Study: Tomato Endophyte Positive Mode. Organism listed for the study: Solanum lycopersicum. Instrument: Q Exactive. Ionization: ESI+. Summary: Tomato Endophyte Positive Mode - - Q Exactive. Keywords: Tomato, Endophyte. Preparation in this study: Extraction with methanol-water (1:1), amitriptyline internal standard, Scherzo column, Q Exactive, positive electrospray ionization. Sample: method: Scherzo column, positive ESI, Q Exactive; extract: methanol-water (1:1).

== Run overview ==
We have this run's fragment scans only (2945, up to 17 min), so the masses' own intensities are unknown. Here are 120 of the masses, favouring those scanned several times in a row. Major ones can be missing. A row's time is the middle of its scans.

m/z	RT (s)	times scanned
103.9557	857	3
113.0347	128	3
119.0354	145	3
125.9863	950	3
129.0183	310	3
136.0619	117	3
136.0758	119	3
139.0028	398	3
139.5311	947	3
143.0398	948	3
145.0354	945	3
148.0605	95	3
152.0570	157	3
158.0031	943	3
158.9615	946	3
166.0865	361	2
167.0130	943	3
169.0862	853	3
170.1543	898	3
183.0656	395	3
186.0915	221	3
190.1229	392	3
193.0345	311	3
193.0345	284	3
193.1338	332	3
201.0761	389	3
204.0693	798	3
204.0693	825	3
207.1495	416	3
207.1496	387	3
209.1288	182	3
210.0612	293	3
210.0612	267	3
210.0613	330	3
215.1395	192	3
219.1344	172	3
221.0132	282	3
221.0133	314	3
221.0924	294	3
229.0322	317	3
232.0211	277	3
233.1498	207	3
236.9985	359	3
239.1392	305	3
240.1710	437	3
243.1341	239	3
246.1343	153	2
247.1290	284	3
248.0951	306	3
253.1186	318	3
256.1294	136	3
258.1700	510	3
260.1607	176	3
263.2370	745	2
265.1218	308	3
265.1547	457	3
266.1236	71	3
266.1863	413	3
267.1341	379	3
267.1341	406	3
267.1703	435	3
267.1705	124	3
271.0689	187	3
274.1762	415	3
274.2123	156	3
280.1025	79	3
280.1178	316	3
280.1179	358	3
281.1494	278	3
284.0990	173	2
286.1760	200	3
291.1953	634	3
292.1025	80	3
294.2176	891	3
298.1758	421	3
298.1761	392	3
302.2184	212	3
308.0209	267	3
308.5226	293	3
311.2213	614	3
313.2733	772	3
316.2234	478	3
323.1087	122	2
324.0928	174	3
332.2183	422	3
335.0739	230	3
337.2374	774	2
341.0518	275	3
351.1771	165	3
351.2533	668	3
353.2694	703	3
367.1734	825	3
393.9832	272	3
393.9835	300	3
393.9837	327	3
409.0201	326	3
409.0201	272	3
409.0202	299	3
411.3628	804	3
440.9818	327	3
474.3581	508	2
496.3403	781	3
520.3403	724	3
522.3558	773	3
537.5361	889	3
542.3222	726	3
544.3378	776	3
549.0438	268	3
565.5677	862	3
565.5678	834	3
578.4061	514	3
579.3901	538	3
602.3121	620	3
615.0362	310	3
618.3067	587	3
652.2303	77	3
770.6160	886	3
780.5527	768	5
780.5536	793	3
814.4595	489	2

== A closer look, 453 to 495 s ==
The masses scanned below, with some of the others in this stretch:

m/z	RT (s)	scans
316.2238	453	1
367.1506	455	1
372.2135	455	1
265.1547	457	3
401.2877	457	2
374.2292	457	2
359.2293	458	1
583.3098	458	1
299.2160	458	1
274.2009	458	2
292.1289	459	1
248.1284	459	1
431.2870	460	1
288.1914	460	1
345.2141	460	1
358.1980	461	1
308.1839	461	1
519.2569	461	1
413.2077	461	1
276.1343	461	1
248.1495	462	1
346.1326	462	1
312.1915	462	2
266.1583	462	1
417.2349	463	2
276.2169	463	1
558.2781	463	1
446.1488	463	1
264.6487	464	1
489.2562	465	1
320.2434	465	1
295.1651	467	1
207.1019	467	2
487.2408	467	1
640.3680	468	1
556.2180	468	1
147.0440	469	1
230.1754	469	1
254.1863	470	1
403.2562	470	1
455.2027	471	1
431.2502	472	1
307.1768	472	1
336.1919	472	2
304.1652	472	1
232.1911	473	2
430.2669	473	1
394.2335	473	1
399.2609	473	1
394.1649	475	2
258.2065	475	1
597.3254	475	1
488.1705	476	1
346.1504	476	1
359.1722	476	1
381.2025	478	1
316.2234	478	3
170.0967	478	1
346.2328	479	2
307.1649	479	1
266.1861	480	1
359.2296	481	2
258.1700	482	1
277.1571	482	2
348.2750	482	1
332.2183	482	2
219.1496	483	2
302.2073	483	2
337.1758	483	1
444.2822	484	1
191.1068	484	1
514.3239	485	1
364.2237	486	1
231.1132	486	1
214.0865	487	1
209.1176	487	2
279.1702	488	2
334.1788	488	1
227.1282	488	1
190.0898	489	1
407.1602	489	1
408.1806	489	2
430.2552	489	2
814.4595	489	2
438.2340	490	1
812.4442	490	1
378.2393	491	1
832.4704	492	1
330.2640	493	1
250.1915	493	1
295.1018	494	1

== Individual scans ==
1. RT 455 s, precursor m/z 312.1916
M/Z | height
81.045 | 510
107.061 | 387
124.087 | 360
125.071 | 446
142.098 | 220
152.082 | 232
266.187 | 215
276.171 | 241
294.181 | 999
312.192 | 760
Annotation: Ion C15H26N3O4+, likely [M+H]+ of C15H25N3O4; structure open.
Annotated peaks: 312.192 C15H26N3O4+ (precursor); 294.181 C15H24N3O3+ (H2O lost); 276.171 C15H22N3O2+ (2 H2O lost); 266.187 C14H24N3O2+ (CH2O2 lost); 152.082 C7H10N3O+ (C8H16O3 lost); 142.098 C6H12N3O+ (C9H14O3 lost); 125.071 C6H9N2O+ (C9H17NO3 lost); 124.087 C6H10N3+ (C9H16O4 lost); 107.061 C6H7N2+; 81.045 C4H5N2+
Ranked candidates for C15H25N3O4 [M+H]+: O=C(O)CCCCCCCC(=O)NC(CO)Cc1cnc[nH]1 (in silico), p=0.22; other, p=0.78

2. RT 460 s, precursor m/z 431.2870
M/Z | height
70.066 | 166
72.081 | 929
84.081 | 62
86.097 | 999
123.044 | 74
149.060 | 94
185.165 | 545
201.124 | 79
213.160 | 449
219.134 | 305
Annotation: Ion C20H39N4O6+, likely [M+H]+ of C20H38N4O6; structure open. Likely class: Polypeptides.
Annotated peaks: 219.134 C9H19N2O4+; 213.160 C11H21N2O2+; 201.124 C9H17N2O3+; 185.165 C10H21N2O+; 149.060 C9H9O2+; 123.044 C7H7O2+; 86.097 C5H12N+; 84.081 C5H10N+; 72.081 C4H10N+; 70.066 C4H8N+

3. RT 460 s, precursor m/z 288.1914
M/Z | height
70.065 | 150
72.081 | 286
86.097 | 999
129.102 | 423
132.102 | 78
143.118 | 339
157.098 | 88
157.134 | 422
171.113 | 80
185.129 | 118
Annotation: Ion C13H26N3O4+, likely [M+H]+ of C13H25N3O4; structure open.
Annotated peaks: 185.129 C9H17N2O2+ (C4H9NO2 lost); 171.113 C8H15N2O2+ (C5H11NO2 lost); 157.134 C8H17N2O+ (C5H9NO3 lost); 157.098 C7H13N2O2+ (C6H13NO2 lost); 143.118 C7H15N2O+ (C6H11NO3 lost); 132.102 C6H14NO2+ (C7H12N2O2 lost); 129.102 C6H13N2O+ (C7H13NO3 lost); 86.097 C5H12N+; 72.081 C4H10N+; 70.065 C4H8N+
Ranked candidates for C13H25N3O4 [M+H]+: Gly-Ile-Val, CCC(C)C(NC(=O)CN)C(=O)NC(C(=O)O)C(C)C, p=0.23; Gly-Leu-Val, CC(C)CC(NC(=O)CN)C(=O)NC(C(=O)O)C(C)C, p=0.07; other, p=0.70

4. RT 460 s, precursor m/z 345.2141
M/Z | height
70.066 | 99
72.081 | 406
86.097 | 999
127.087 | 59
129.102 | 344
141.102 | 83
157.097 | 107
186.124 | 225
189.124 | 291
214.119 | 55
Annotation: Ion C15H29N4O5+, likely [M+H]+ of C15H28N4O5; structure open.
Annotated peaks: 214.119 C9H16N3O3+ (C6H13NO2 lost); 189.124 C8H17N2O3+ (C7H12N2O2 lost); 186.124 C8H16N3O2+ (C7H13NO3 lost); 157.097 C7H13N2O2+ (C8H16N2O3 lost); 141.102 C7H13N2O+; 129.102 C6H13N2O+; 127.087 C6H11N2O+; 86.097 C5H12N+; 72.081 C4H10N+; 70.066 C4H8N+

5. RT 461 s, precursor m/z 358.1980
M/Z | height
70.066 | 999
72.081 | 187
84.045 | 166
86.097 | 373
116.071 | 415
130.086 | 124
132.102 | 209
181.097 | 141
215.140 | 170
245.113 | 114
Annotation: Ion C16H28N3O6+, likely [M+H]+ of C16H27N3O6; structure open.
Annotated peaks: 245.113 C10H17N2O5+ (C6H11NO lost); 215.140 C10H19N2O3+ (C6H9NO3 lost); 181.097 C9H13N2O2+ (C7H15NO4 lost); 132.102 C6H14NO2+; 130.086 C6H12NO2+; 116.071 C5H10NO2+; 86.097 C5H12N+; 84.045 C4H6NO+; 72.081 C4H10N+; 70.066 C4H8N+
Ranked candidates for C16H27N3O6 [M+H]+: Glu-Pro-Ile, CCC(C)C(NC(=O)C1CCCN1C(=O)C(N)CCC(=O)O)C(=O)O, p=0.15; Glu-Pro-Leu, CC(C)CC(NC(=O)C1CCCN1C(=O)C(N)CCC(=O)O)C(=O)O, p=0.08; Glu-Ile-Pro, CCC(C)C(NC(=O)C(N)CCC(=O)O)C(=O)N1CCCC1C(=O)O, p=0.06; other, p=0.71

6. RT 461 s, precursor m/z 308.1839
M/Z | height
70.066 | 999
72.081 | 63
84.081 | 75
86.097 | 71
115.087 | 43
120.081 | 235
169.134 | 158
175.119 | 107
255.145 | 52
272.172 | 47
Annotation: Low-mass fragments fit 169.134 C9H17N2O+, 120.081 C8H10N+, 86.097 C5H12N+, 84.081 C5H10N+, 72.081 C4H10N+, 70.066 C4H8N+.

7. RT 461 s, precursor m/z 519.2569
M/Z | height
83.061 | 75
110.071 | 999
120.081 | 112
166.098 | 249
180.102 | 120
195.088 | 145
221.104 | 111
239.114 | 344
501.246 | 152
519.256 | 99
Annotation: Ion C24H35N6O7+, likely [M+H]+ of C24H34N6O7; structure open. Likely class: Polypeptides.
Annotated peaks: 519.256 C24H35N6O7+ (precursor); 501.246 C24H33N6O6+ (H2O lost); 239.114 C10H15N4O3+; 221.104 C10H13N4O2+; 195.088 C8H11N4O2+; 180.102 C10H14NO2+; 166.098 C8H12N3O+; 120.081 C8H10N+; 110.071 C5H8N3+; 83.061 C4H7N2+
Ranked candidates for C24H34N6O7 [M+H]+: COC(=O)C(Cc1ccccc1)NC(=O)C(NC(=O)C(NC(=O)C(N)Cc1cnc[nH]1)C(C)O)C(C)O (in silico), p=0.21; other, p=0.79

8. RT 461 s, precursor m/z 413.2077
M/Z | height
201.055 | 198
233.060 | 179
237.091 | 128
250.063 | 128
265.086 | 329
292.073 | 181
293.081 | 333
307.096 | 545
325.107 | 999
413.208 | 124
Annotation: Ion C23H29N2O5+, likely [M+H]+ of C23H28N2O5; structure open.
Annotated peaks: 413.208 C23H29N2O5+ (precursor); 325.107 C19H17O5+ (C4H12N2 lost); 265.086 C17H13O3+ (C6H16N2O2 lost); 250.063 C16H10O3+•; 237.091 C16H13O2+ (C7H16N2O3 lost); 201.055 C12H9O3+

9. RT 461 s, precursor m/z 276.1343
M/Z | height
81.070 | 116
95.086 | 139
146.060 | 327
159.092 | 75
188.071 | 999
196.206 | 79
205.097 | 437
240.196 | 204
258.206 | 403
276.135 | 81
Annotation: Tentatively Alanyl-tryptophan, CC(N)C(=O)NC(Cc1c[nH]c2ccccc12)C(=O)O or a related isomer (C14H17N3O3, [M+H]+). Likely class: Carboxylic acids and derivatives.
Annotated peaks: 276.135 C14H18N3O3+ (precursor); 205.097 C11H13N2O2+ (C3H5NO lost); 188.071 C11H10NO2+ (C3H8N2O lost); 159.092 C10H11N2+ (C4H7NO3 lost); 146.060 C9H8NO+ (C5H10N2O2 lost); 95.086 C7H11+ (C7H7N3O3 lost); 81.070 C6H9+ (C8H9N3O3 lost)

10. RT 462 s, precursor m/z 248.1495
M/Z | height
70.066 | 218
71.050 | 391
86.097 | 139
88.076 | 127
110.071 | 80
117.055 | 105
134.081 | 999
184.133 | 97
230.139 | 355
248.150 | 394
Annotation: Ion C11H22NO5+, likely [M+H]+ of C11H21NO5; structure open.
Annotated peaks: 248.150 C11H22NO5+ (precursor); 230.139 C11H20NO4+ (H2O lost); 184.133 C10H18NO2+ (CH2O2 + H2O lost); 134.081 C5H12NO3+ (C6H10O2 lost); 117.055 C5H9O3+ (C6H13NO2 lost); 88.076 C4H10NO+ (C7H12O4 lost); 86.097 C5H12N+ (C6H10O5 lost); 71.050 C4H7O+ (C7H15NO4 lost); 70.066 C4H8N+ (C7H14O5 lost)

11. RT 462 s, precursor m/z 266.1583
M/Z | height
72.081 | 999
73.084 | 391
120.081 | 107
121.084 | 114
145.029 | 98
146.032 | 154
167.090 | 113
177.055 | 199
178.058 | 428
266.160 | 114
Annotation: Tentatively Valylphenylalanine, CC(C)C(N)C(=O)NC(Cc1ccccc1)C(=O)O or a related isomer (C14H20N2O3, [M+H]+). Likely class: Carboxylic acids and derivatives. The selected precursor is its M+1 isotope peak.

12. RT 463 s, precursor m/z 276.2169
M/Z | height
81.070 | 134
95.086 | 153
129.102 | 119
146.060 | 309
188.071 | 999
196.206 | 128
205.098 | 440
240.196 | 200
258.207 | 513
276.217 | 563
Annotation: Ion C14H30NO4+, likely [M+H]+ of C14H29NO4; structure open.

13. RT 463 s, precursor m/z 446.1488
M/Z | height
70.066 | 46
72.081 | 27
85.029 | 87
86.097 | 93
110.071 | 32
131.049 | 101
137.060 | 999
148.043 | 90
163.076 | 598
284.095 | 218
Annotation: Precursor loses C6H10O5 to 284.095. Low-mass fragments fit 86.097 C5H12N+, 85.029 C4H5O2+.

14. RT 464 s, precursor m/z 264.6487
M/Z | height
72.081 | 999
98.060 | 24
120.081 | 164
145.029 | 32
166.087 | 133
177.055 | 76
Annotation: Not annotated.

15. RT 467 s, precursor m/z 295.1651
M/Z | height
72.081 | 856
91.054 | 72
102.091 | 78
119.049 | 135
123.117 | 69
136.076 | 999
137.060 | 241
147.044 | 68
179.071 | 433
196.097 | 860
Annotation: Tentatively COC(=O)C(Cc1ccc(O)cc1)NC(=O)C(N)C(C)C or a related isomer (C15H22N2O4, [M+H]+). Likely class: Carboxylic acids and derivatives.
Annotated peaks: 196.097 C10H14NO3+ (C5H9NO lost); 179.071 C10H11O3+ (C5H12N2O lost); 147.044 C9H7O2+ (C6H16N2O2 lost); 137.060 C8H9O2+ (C7H14N2O2 lost); 136.076 C8H10NO+ (C7H13NO3 lost); 123.117 C9H15+ (C6H8N2O4 lost); 119.049 C8H7O+ (C7H16N2O3 lost); 102.091 C5H12NO+ (C10H11NO3 lost); 91.054 C7H7+; 72.081 C4H10N+

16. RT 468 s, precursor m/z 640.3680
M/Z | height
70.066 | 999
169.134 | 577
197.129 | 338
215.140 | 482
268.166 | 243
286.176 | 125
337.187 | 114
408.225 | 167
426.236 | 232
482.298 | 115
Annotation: Ion C29H50N7O9+, likely [M+H]+ of C29H49N7O9; structure open. Likely class: Polypeptides.
Annotated peaks: 482.298 C23H40N5O6+ (C6H10N2O3 lost); 426.236 C19H32N5O6+; 286.176 C13H24N3O4+; 268.166 C13H22N3O3+; 215.140 C10H19N2O3+; 197.129 C10H17N2O2+; 169.134 C9H17N2O+; 70.066 C4H8N+

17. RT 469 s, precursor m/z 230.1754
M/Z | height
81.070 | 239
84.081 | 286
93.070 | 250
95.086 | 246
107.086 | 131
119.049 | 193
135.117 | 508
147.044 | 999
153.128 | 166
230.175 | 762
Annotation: Ion C12H24NO3+, likely [M+H]+ of C12H23NO3; structure open.
Annotated peaks: 230.175 C12H24NO3+ (precursor); 153.128 C10H17O+ (C2H7NO2 lost); 135.117 C10H15+; 119.049 C8H7O+; 107.086 C8H11+; 95.086 C7H11+ (C5H13NO3 lost); 93.070 C7H9+; 84.081 C5H10N+ (C7H14O3 lost); 81.070 C6H9+ (C6H15NO3 lost)

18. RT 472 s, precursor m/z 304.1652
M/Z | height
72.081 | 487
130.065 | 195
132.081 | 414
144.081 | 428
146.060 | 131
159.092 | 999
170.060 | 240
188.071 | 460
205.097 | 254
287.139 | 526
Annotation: [M+H]+ of C16H21N3O3; probably tryptophylvaline, CC(C)C(NC(=O)C(N)Cc1c[nH]c2ccccc12)C(=O)O or a near isomer. Likely class: Carboxylic acids and derivatives.
Annotated peaks: 287.139 C16H19N2O3+ (NH3 lost); 205.097 C11H13N2O2+ (C5H9NO lost); 188.071 C11H10NO2+ (C5H12N2O lost); 170.060 C11H8NO+ (C5H14N2O2 lost); 159.092 C10H11N2+ (C6H11NO3 lost); 146.060 C9H8NO+ (C7H14N2O2 lost); 144.081 C10H10N+ (C6H12N2O3 lost); 132.081 C9H10N+ (C7H12N2O3 lost); 130.065 C9H8N+ (C7H14N2O3 lost); 72.081 C4H10N+

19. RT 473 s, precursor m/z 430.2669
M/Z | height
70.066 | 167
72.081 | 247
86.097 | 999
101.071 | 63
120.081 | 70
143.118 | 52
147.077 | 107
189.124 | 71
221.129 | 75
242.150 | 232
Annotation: Ion C19H36N5O6+, likely [M+H]+ of C19H35N5O6; structure open. A better scan would help confirm this.
Annotated peaks: 242.150 C11H20N3O3+ (C8H16N2O3 lost); 221.129 C12H17N2O2+; 189.124 C8H17N2O3+; 147.077 C5H11N2O3+; 143.118 C7H15N2O+; 120.081 C8H10N+; 101.071 C4H9N2O+; 86.097 C5H12N+; 72.081 C4H10N+; 70.066 C4H8N+

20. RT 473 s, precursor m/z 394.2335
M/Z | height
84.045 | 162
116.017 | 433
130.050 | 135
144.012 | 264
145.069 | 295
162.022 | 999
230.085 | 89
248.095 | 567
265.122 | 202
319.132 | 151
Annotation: The ion is C20H32N3O5+. A better scan would help confirm this.

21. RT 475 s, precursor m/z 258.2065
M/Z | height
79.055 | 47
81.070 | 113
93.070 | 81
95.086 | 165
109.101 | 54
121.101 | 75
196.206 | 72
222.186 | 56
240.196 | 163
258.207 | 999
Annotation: Ion C14H28NO3+, likely [M+H]+ of C14H27NO3; structure open. A better scan would help confirm this.
Annotated peaks: 258.207 C14H28NO3+ (precursor); 240.196 C14H26NO2+ (H2O lost); 222.186 C14H24NO+ (2 H2O lost); 196.206 C13H26N+ (CH2O3 lost); 121.101 C9H13+; 109.101 C8H13+ (C6H15NO3 lost); 95.086 C7H11+ (C7H17NO3 lost); 93.070 C7H9+; 81.070 C6H9+ (C8H19NO3 lost); 79.055 C6H7+
Ranked candidates for C14H27NO3 [M+H]+: CC1NC(CCCCCCCC(=O)O)CCC1O, p=0.17; other, p=0.83

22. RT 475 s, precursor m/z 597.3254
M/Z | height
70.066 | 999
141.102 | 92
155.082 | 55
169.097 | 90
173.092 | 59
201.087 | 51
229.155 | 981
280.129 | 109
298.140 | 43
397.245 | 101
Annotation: Low-mass fragments fit 173.092 C7H13N2O3+, 169.097 C8H13N2O2+, 155.082 C7H11N2O2+, 141.102 C7H13N2O+, 70.066 C4H8N+. Ranked ion formulas (unconfirmed): C27H45N6O9+ 0.21.

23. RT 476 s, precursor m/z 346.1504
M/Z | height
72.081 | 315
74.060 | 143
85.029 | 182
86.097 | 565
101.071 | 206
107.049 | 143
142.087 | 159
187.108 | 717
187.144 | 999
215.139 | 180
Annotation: The ion is C15H24NO8+. A better scan would help confirm this. Much of the strong signal is not assigned to this ion.

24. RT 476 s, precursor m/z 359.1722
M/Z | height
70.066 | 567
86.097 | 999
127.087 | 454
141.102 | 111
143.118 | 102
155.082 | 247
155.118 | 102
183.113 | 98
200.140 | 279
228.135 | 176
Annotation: [M+H]+ of C18H22N4O4; probably NCC(=O)N1CCCC1C(=O)NC(Cc1c[nH]c2ccccc12)C(=O)O or a near isomer. Likely class: Carboxylic acids and derivatives.
Annotated peaks: 228.135 C10H18N3O3+ (C8H5NO lost); 200.140 C9H18N3O2+ (C9H5NO2 lost); 183.113 C9H15N2O2+ (C9H8N2O2 lost); 155.118 C8H15N2O+; 155.082 C7H11N2O2+; 143.118 C7H15N2O+; 141.102 C7H13N2O+; 127.087 C6H11N2O+; 86.097 C5H12N+; 70.066 C4H8N+

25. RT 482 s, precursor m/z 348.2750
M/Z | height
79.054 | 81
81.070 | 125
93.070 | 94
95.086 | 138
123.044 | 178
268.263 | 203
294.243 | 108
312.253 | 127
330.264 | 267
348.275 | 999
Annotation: Ion C18H38NO5+, likely [M+H]+ of C18H37NO5; structure open.
Annotated peaks: 348.275 C18H38NO5+ (precursor); 330.264 C18H36NO4+ (H2O lost); 312.253 C18H34NO3+ (2 H2O lost); 294.243 C18H32NO2+ (3 H2O lost); 268.263 C17H34NO+ (CH4O4 lost); 123.044 C7H7O2+; 95.086 C7H11+; 93.070 C7H9+; 81.070 C6H9+; 79.054 C6H7+

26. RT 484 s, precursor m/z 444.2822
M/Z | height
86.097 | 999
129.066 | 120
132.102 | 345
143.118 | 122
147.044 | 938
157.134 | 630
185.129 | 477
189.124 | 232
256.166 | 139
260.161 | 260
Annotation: Ion C20H38N5O6+, likely [M+H]+ of C20H37N5O6; structure open.
Annotated peaks: 260.161 C11H22N3O4+ (C9H16N2O2 lost); 256.166 C12H22N3O3+ (C8H16N2O3 lost); 189.124 C8H17N2O3+; 185.129 C9H17N2O2+; 157.134 C8H17N2O+; 147.044 C9H7O2+; 143.118 C7H15N2O+; 132.102 C6H14NO2+; 129.066 C5H9N2O2+; 86.097 C5H12N+

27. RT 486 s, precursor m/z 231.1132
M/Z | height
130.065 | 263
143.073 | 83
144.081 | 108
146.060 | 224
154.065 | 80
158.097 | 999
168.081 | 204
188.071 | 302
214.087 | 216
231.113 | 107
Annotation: Putatively Tetrahydroharman-3-carboxylic acid (C13H14N2O2, [M+H]+): CC1NC(C(=O)O)Cc2c1[nH]c1ccccc21.
Annotated peaks: 231.113 C13H15N2O2+ (precursor); 214.087 C13H12NO2+ (NH3 lost); 188.071 C11H10NO2+ (C2H5N lost); 168.081 C12H10N+ (CH5NO2 lost); 158.097 C11H12N+ (C2H3NO2 lost); 154.065 C11H8N+ (C2H7NO2 lost); 146.060 C9H8NO+ (C4H7NO lost); 144.081 C10H10N+ (C3H5NO2 lost); 130.065 C9H8N+ indolylmethyl (quinolinium)

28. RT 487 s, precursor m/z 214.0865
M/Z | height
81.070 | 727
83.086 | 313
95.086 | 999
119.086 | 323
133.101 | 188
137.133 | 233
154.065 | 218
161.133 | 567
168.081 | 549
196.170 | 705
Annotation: Appears at about the same time as scan 27, and the two masses fit one molecule, C13H14N2O2, as [M+H]+ there and [M+H-NH3]+ here. The ion is then C13H12NO2+.

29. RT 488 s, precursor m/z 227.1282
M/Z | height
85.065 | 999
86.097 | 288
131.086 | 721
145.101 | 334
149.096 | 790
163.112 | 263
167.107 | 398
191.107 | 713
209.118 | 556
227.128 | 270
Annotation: Precursor loses H2O to 209.118, 2 H2O to 191.107, C2H4O2 to 167.107, CH2O2 + H2O to 163.112. Low-mass fragments fit 163.112 C11H15O+, 149.096 C10H13O+, 86.097 C5H12N+, 85.065 C5H9O+.

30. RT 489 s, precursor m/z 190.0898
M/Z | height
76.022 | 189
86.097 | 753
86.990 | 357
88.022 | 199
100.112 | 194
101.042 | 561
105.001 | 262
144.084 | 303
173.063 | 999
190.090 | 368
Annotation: Tentatively 2-(2-methylpropyl)-1,3-thiazolidine-4-carboxylic acid, CC(C)CC1NC(C(=O)O)CS1 (C8H15NO2S, [M+H]+). Likely class: Carboxylic acids and derivatives.
Annotated peaks: 190.090 C8H16NO2S+ (precursor); 173.063 C8H13O2S+ (NH3 lost); 144.084 C7H14NS+ (CH2O2 lost); 105.001 C3H5O2S+ (C5H11N lost); 101.042 C5H9S+ (C3H7NO2 lost); 100.112 C6H14N+ (C2H2O2S lost); 88.022 C3H6NS+ (C5H10O2 lost); 86.990 C3H3OS+ (C5H13NO lost); 86.097 C5H12N+ (C3H4O2S lost); 76.022 C2H6NS+ (C6H10O2 lost)
Ranked candidates for C8H15NO2S [M+H]+: 2-(2-methylpropyl)-1,3-thiazolidine-4-carboxylic acid, CC(C)CC1NC(C(=O)O)CS1, p=0.68; 2-butan-2-yl-1,3-thiazolidine-4-carboxylic acid, CCC(C)C1NC(C(=O)O)CS1, p=0.05; other, p=0.27

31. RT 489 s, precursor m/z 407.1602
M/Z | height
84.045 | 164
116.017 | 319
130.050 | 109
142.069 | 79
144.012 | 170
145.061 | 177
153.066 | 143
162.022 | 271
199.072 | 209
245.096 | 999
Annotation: Best ion formula, uncertain: C15H27N4O7S+.
Annotated peaks: 245.096 C10H17N2O3S+ (C5H10N2O4 lost); 199.072 C8H11N2O4+; 162.022 C5H8NO3S+; 153.066 C7H9N2O2+; 145.061 C5H9N2O3+; 144.012 C5H6NO2S+; 142.069 C7H12NS+; 130.050 C5H8NO3+; 116.017 C4H6NOS+; 84.045 C4H6NO+

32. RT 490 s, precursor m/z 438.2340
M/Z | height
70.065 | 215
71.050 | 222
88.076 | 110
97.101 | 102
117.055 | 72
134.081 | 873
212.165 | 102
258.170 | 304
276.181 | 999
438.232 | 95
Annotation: Best ion formula, uncertain: C19H36NO10+.
Annotated peaks: 438.232 C19H36NO10+ (precursor); 276.181 C13H26NO5+ (C6H10O5 lost); 258.170 C13H24NO4+ (C6H12O6 lost); 212.165 C12H22NO2+; 134.081 C5H12NO3+; 117.055 C5H9O3+; 97.101 C7H13+; 88.076 C4H10NO+; 71.050 C4H7O+; 70.065 C4H8N+

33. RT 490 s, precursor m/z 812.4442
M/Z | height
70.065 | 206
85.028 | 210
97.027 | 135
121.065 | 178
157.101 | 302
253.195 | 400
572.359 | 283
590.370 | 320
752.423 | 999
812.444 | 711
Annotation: Best ion formula, uncertain: C41H66NO15+.
Annotated peaks: 812.444 C41H66NO15+ (precursor); 752.423 C39H62NO13+ (C2H4O2 lost); 590.370 C33H52NO8+; 572.359 C33H50NO7+; 253.195 C19H25+; 157.101 C12H13+; 121.065 C8H9O+; 70.065 C4H8N+

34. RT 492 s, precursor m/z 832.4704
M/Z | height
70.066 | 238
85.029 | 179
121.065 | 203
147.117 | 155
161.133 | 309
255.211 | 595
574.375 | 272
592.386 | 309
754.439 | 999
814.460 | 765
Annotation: Best ion formula, uncertain: C41H70NO16+.
Annotated peaks: 814.460 C41H68NO15+ (H2O lost); 754.439 C39H64NO13+ (C2H6O3 lost); 592.386 C33H54NO8+; 574.375 C33H52NO7+; 255.211 C19H27+; 161.133 C12H17+; 147.117 C11H15+; 121.065 C8H9O+; 85.029 C4H5O2+; 70.066 C4H8N+

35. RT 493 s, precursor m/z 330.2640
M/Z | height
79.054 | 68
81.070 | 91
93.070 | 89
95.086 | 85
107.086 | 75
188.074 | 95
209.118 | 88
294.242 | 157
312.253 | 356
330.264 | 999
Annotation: Ion C18H36NO4+, likely [M+H]+ of C18H35NO4; structure open. A better scan would help confirm this.
Annotated peaks: 330.264 C18H36NO4+ (precursor); 312.253 C18H34NO3+ (H2O lost); 294.242 C18H32NO2+ (2 H2O lost); 107.086 C8H11+; 95.086 C7H11+; 93.070 C7H9+; 81.070 C6H9+; 79.054 C6H7+
Ranked candidates for C18H35NO4 [M+H]+: CC1NC(CCCCCCCCCC(O)CC(=O)O)CCC1O, p=0.08; CC(O)C1CCC(CCCCCCCCCC(O)CC(=O)O)N1, p=0.04; other, p=0.88

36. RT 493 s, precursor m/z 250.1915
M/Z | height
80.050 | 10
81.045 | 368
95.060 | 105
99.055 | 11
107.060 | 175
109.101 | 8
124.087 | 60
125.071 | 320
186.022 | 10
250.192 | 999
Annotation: Best ion formula, uncertain: C14H24N3O+.
Annotated peaks: 250.192 C14H24N3O+ (precursor); 125.071 C6H9N2O+ (C8H15N lost); 124.087 C6H10N3+ (C8H14O lost); 107.060 C6H7N2+ (C8H17NO lost); 95.060 C5H7N2+ (C9H17NO lost); 81.045 C4H5N2+ (C10H19NO lost)

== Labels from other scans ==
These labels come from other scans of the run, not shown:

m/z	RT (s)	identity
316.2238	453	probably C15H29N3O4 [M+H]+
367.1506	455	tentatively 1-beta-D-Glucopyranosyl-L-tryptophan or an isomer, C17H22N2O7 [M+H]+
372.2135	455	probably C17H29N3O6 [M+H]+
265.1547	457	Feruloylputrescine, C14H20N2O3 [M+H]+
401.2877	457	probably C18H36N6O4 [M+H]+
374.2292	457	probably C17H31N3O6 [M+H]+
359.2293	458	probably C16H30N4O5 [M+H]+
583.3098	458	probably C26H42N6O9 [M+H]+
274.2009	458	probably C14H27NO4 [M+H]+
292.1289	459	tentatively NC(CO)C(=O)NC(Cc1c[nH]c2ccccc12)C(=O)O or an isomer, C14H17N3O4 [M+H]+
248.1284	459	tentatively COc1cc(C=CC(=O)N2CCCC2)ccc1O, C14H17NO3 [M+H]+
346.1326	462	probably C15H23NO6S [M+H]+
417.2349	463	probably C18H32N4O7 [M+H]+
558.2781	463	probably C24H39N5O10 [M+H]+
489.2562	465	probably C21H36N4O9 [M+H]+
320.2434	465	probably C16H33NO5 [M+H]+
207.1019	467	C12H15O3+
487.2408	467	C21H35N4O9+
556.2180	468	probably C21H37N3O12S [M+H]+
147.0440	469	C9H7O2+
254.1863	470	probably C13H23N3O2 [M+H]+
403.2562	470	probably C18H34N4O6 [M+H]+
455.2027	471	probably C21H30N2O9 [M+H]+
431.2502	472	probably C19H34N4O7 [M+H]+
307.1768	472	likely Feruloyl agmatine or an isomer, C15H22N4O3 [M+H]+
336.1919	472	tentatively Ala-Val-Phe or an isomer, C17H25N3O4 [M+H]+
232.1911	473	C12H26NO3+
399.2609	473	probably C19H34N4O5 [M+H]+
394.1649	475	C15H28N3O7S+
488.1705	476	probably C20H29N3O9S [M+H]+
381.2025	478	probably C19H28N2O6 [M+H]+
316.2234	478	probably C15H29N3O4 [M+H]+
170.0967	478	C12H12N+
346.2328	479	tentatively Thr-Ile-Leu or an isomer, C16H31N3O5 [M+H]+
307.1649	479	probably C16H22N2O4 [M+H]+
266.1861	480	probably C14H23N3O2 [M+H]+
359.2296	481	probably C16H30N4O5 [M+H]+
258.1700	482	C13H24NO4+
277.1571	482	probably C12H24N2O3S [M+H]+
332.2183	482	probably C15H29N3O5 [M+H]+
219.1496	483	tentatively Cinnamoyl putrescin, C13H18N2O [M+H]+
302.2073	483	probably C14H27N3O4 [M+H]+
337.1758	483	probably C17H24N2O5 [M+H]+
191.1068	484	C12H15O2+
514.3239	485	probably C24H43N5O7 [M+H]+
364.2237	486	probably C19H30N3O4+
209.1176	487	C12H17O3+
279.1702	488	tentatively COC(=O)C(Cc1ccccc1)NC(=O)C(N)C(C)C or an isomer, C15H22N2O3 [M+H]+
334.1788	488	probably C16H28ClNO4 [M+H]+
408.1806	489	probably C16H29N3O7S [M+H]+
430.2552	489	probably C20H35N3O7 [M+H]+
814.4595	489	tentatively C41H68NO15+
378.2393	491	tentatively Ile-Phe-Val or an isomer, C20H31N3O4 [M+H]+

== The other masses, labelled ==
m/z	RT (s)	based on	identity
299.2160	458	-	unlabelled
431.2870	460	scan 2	probably C20H38N4O6 [M+H]+
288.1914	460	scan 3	probably C13H25N3O4 [M+H]+
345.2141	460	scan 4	probably C15H28N4O5 [M+H]+
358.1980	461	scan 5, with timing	probably C16H27N3O6 [M+H]+, though it may just be [M+K]+ of the molecule that gives 320.2434 (C16H33NO5)
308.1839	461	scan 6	unlabelled
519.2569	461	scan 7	probably C24H34N6O7 [M+H]+
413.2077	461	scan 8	probably C23H28N2O5 [M+H]+
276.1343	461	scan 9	tentatively Alanyl-tryptophan or an isomer, C14H17N3O3 [M+H]+
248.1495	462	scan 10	probably C11H21NO5 [M+H]+
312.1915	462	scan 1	probably C15H25N3O4 [M+H]+
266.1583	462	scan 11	perhaps an isotope peak of C14H21N2O3+
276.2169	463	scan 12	probably C14H29NO4 [M+H]+
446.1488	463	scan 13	unlabelled
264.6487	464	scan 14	unlabelled
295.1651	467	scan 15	tentatively COC(=O)C(Cc1ccc(O)cc1)NC(=O)C(N)C(C)C or an isomer, C15H22N2O4 [M+H]+
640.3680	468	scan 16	probably C29H49N7O9 [M+H]+
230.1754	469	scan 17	probably C12H23NO3 [M+H]+
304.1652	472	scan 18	likely tryptophylvaline or an isomer, C16H21N3O3 [M+H]+
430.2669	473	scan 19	probably C19H35N5O6 [M+H]+
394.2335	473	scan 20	probably C20H32N3O5+
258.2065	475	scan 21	probably C14H27NO3 [M+H]+
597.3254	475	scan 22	unlabelled
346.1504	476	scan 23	probably C15H24NO8+ (the spectrum may be mixed)
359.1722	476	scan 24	likely NCC(=O)N1CCCC1C(=O)NC(Cc1c[nH]c2ccccc12)C(=O)O or an isomer, C18H22N4O4 [M+H]+
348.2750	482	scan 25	probably C18H37NO5 [M+H]+
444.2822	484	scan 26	probably C20H37N5O6 [M+H]+
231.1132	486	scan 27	putatively Tetrahydroharman-3-carboxylic acid, C13H14N2O2 [M+H]+
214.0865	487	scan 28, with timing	probably [M+H-NH3]+ of the molecule that gives 231.1132 (putatively Tetrahydroharman-3-carboxylic acid)
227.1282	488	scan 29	unlabelled
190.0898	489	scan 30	tentatively 2-(2-methylpropyl)-1,3-thiazolidine-4-carboxylic acid, C8H15NO2S [M+H]+
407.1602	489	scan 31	tentatively C15H27N4O7S+
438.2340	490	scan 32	tentatively C19H36NO10+
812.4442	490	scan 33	tentatively C41H66NO15+
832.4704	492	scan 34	tentatively C41H70NO16+
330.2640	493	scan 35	probably C18H35NO4 [M+H]+
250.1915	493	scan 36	tentatively C14H24N3O+
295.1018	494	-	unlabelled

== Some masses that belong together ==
- At 486 s, 2 masses probably come from one molecule, putatively Tetrahydroharman-3-carboxylic acid (C13H14N2O2): 231.1132 [M+H]+ and 214.0865 [M+H-NH3]+.